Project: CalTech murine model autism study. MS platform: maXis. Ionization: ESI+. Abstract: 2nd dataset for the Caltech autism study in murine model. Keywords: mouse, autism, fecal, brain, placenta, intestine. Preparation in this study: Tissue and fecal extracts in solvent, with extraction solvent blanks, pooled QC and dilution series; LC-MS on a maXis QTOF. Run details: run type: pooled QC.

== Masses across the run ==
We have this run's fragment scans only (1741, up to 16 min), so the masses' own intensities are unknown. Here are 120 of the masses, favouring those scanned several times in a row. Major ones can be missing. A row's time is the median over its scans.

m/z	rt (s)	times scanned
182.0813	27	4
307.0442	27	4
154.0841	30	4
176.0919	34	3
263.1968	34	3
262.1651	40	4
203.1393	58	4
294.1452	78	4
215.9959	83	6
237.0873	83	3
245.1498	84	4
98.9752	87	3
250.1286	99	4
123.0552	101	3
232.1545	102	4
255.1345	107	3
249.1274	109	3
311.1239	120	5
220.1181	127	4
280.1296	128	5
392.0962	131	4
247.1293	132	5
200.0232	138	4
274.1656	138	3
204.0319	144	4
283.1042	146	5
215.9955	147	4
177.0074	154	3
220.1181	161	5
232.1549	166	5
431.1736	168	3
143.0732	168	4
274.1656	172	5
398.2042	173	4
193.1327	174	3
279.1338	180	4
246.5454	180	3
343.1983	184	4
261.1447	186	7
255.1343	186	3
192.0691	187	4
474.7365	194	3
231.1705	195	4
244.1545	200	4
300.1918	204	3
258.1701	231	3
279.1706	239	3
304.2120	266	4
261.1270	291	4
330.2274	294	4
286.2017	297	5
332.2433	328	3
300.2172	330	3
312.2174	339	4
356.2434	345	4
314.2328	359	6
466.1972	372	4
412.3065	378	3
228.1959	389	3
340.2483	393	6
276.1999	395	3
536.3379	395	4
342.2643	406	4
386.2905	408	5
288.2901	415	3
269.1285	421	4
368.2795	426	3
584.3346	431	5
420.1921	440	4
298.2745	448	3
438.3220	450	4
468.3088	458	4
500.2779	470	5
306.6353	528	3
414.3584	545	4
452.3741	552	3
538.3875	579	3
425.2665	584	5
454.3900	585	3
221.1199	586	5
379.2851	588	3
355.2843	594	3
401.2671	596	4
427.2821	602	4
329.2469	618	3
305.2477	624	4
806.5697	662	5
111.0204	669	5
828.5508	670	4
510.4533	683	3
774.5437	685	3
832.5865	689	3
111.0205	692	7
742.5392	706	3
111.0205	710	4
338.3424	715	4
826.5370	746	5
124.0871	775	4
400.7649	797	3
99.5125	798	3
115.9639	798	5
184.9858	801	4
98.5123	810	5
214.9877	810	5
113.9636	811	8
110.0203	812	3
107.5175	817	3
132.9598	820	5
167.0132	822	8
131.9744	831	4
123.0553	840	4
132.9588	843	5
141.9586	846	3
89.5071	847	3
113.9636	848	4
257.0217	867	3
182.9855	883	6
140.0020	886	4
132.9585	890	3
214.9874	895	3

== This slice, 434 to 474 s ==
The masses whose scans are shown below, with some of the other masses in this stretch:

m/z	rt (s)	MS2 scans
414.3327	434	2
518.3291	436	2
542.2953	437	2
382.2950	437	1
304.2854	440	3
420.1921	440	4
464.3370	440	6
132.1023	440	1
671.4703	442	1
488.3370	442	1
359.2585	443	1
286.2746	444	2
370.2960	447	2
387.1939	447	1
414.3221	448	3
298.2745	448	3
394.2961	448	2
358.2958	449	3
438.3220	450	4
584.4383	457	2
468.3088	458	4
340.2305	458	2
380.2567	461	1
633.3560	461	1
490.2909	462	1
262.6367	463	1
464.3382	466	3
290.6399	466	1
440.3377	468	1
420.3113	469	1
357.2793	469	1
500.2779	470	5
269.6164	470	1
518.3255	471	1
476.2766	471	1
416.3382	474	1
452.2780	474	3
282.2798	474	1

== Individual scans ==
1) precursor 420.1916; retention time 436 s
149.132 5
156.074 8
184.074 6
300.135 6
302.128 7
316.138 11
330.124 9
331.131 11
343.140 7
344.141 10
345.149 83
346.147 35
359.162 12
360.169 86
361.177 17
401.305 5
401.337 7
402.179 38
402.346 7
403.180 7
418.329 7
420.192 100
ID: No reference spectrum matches. No confident formula. Losses from the precursor: C2H4O2 to 360.169.

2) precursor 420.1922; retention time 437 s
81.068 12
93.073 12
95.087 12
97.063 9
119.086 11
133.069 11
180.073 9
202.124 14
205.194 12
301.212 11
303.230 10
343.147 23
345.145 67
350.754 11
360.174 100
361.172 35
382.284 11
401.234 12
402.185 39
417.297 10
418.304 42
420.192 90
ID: Tentative composition C24H26N3O4+.

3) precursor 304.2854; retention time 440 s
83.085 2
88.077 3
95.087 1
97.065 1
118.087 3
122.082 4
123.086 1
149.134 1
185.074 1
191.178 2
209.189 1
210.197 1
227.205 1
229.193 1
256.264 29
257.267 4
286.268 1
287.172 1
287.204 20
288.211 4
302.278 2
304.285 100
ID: Tentative composition C17H38NO3+.
Assigned peaks: 304.285 C17H38NO3+ precursor; 256.264 C16H34NO+ (loss of CH4O2); 122.082 C4H12NO3+; 97.065 C6H9O+; 83.085 C6H11+

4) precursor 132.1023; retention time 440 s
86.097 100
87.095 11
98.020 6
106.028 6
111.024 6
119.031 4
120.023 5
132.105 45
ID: [M+H]+ of C6H13NO2; a weak lead is Leucine, CC(C)CC(N)C(=O)O or something close to it. Class: Carboxylic acids and derivatives.
Assigned peaks: 86.097 C5H12N+ (loss of CH2O2)

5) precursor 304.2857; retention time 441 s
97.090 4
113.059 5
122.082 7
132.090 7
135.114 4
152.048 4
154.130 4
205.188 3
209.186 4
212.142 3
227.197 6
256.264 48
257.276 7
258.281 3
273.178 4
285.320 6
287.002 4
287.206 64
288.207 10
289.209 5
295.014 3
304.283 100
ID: Tentative composition C17H38NO3+. This scan alone may not settle the call.

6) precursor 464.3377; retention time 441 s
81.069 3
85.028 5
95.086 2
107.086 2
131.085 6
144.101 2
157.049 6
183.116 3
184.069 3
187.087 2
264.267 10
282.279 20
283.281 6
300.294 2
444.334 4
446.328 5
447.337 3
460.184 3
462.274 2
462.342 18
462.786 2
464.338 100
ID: Tentative composition C27H46NO5+.
Assigned peaks: 464.338 C27H46NO5+ precursor; 447.337 C27H45NO4+•; 446.328 C27H44NO4+ (loss of H2O); 282.279 C18H36NO+; 183.116 C14H15+; 157.049 C7H9O4+; 144.101 C7H14NO2+; 131.085 C10H11+; 107.086 C8H11+; 95.086 C7H11+; 85.028 C4H5O2+; 81.069 C6H9+

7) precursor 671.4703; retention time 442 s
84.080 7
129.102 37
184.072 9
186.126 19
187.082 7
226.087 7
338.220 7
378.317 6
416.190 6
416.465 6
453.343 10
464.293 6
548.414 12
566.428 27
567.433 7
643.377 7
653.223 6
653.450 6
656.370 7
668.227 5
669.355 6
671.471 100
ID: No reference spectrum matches. No confident formula. Low-mass fragments fit 129.102 C6H13N2O+, 84.080 C5H10N+.

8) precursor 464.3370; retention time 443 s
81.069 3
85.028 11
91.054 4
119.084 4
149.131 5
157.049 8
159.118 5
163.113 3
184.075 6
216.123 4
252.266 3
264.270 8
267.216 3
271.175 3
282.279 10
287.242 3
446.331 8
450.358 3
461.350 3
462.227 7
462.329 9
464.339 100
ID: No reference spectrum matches. No confident formula. Low-mass fragments fit 159.118 C12H15+, 91.054 C7H7+, 85.028 C4H5O2+.

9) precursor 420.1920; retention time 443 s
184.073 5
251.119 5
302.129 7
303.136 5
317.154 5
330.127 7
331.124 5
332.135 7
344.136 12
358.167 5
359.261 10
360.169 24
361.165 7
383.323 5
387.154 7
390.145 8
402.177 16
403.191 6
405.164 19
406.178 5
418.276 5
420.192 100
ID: Tentative composition C24H26N3O4+.

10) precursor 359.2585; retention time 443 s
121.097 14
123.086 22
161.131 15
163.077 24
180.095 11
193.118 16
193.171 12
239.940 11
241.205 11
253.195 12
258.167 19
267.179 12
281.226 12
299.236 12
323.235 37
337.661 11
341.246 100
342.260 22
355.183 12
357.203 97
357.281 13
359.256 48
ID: Tentative composition C23H35O3+. Much of the strong signal is not assigned to this ion.

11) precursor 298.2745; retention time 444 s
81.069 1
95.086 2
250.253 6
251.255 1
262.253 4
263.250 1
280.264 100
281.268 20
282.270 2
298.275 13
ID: A weak lead: SPB 18:2;O2, C18H35NO2, [M+H]+.
Assigned peaks: 298.275 C18H36NO2+ precursor; 280.264 C18H34NO+ (loss of H2O); 250.253 C17H32N+ (loss of CH4O2)

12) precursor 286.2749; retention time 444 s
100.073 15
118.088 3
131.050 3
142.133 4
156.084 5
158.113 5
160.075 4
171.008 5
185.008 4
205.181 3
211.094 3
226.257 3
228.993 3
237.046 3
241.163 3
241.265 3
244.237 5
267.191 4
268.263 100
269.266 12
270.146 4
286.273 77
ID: Likely formula C17H35NO2 ([M+H]+, ion C17H36NO2+).
Assigned peaks: 286.273 C17H36NO2+ precursor; 268.263 C17H34NO+ (loss of H2O)

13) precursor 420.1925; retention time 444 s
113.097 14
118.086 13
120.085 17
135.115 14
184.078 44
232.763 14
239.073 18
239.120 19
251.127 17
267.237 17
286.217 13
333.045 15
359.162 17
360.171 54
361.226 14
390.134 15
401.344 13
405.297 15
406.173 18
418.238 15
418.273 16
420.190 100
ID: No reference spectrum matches. No confident formula. Losses from the precursor: C2H4O2 to 360.171. Low-mass fragments fit 118.086 C5H12NO2+.

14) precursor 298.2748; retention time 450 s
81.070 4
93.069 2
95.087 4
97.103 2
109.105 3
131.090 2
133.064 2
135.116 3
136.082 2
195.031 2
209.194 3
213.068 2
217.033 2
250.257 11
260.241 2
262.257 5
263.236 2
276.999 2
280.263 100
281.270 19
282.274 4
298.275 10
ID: Ion formula C18H36NO2+; adduct and structure open. This scan alone may not settle the call.
Assigned peaks: 298.275 C18H36NO2+ precursor; 280.263 C18H34NO+ (loss of H2O)

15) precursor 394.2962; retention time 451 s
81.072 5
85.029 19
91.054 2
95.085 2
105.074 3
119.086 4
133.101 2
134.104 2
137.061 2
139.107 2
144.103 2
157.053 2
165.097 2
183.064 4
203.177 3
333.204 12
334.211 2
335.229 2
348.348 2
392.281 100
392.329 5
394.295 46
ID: Ion formula C23H40NO4+; adduct and structure open. This scan alone may not settle the call.

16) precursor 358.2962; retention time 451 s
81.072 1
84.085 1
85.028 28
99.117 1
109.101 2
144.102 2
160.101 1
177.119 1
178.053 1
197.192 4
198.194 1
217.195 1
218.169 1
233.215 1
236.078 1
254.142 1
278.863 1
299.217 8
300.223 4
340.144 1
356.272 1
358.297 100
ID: Tentative composition C20H40NO4+. This scan alone may not settle the call.
Assigned peaks: 358.297 C20H40NO4+ precursor; 144.102 C7H14NO2+; 109.101 C8H13+; 85.028 C4H5O2+

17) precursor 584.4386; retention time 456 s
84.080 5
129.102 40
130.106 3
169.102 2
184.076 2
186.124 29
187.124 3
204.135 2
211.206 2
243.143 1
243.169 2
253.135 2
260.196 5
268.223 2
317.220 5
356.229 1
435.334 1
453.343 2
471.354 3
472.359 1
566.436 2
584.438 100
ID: Likely formula C30H57N5O6 ([M+H]+, ion C30H58N5O6+).
Assigned peaks: 584.438 C30H58N5O6+ precursor; 471.354 C24H47N4O5+; 453.343 C24H45N4O4+; 260.196 C12H26N3O3+; 253.135 C16H17N2O+; 211.206 C14H27O+; 186.124 C8H16N3O2+; 184.076 C12H10NO+; 169.102 C13H13+; 129.102 C6H13N2O+; 84.080 C5H10N+

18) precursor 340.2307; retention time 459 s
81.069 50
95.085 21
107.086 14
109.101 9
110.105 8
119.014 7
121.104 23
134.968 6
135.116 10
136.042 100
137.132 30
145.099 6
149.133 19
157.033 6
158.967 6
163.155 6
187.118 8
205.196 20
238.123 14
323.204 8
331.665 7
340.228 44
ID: Ion formula C19H34NO2S+; adduct and structure open. This scan alone may not settle the call.
Assigned peaks: 340.228 C19H34NO2S+ precursor; 323.204 C19H31O2S+ (loss of NH3); 205.196 C15H25+; 157.033 C7H9O2S+; 149.133 C11H17+; 137.132 C10H17+; 109.101 C8H13+; 107.086 C8H11+; 95.085 C7H11+; 81.069 C6H9+

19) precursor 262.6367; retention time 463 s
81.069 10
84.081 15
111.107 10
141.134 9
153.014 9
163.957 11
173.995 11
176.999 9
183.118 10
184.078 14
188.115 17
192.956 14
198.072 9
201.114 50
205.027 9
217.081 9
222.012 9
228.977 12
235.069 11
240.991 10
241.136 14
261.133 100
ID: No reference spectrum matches. No confident formula.

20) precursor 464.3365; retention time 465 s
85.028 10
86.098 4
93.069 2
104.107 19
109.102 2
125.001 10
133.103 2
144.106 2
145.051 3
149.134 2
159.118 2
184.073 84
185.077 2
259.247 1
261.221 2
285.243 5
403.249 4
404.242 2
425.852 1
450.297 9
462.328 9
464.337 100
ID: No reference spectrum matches. No confident formula. Low-mass fragments fit 104.107 C5H14NO+, 85.028 C4H5O2+.

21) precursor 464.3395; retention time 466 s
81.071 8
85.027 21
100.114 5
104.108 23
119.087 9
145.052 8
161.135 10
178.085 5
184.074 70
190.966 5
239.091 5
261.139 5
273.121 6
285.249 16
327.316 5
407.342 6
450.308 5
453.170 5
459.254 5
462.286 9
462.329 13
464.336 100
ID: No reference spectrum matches. No confident formula. Low-mass fragments fit 81.071 C6H9+.

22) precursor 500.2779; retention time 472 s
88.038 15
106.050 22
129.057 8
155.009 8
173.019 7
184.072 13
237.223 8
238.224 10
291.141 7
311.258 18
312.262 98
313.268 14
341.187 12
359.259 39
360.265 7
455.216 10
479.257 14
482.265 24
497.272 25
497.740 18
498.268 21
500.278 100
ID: Tentative composition C25H43NO7P+.

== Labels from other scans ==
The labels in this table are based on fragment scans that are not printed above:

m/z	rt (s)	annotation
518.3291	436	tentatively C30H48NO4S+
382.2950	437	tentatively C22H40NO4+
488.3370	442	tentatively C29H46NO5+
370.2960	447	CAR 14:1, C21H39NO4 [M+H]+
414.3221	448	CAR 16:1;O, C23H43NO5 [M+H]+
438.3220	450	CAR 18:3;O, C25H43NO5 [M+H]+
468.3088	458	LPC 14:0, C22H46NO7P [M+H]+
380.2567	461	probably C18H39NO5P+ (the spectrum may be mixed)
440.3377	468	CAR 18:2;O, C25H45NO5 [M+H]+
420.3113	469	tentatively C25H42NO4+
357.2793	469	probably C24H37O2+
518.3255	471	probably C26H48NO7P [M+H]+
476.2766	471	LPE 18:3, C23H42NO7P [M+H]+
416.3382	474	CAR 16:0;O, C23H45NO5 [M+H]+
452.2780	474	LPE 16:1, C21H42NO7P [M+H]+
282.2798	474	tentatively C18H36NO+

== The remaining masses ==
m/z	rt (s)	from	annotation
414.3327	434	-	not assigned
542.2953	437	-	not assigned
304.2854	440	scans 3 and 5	tentatively C17H38NO3+
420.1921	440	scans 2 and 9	tentatively C24H26N3O4+
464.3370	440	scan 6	tentatively C27H46NO5+
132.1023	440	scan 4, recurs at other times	tentatively Leucine or an isomer, C6H13NO2 [M+H]+ (perhaps background, or a peak's tail)
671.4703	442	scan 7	not assigned
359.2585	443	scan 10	tentatively C23H35O3+ (the spectrum may be mixed)
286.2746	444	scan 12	probably C17H35NO2 [M+H]+
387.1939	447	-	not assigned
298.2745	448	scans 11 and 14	tentatively SPB 18:2;O2, C18H35NO2 [M+H]+
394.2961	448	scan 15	probably C23H40NO4+
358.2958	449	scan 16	tentatively C20H40NO4+
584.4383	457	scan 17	probably C30H57N5O6 [M+H]+
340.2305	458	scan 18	probably C19H34NO2S+
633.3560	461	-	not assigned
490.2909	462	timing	probably [M+Na]+ of the molecule that gives 468.3088 (LPC 14:0)
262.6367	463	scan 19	not assigned
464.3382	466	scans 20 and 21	not assigned
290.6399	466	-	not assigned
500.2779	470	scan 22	tentatively C25H43NO7P+
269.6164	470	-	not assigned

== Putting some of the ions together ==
- At 458 s, 2 masses probably come from one molecule, LPC 14:0 (C22H46NO7P): 468.3088 [M+H]+ and 490.2909 [M+Na]+.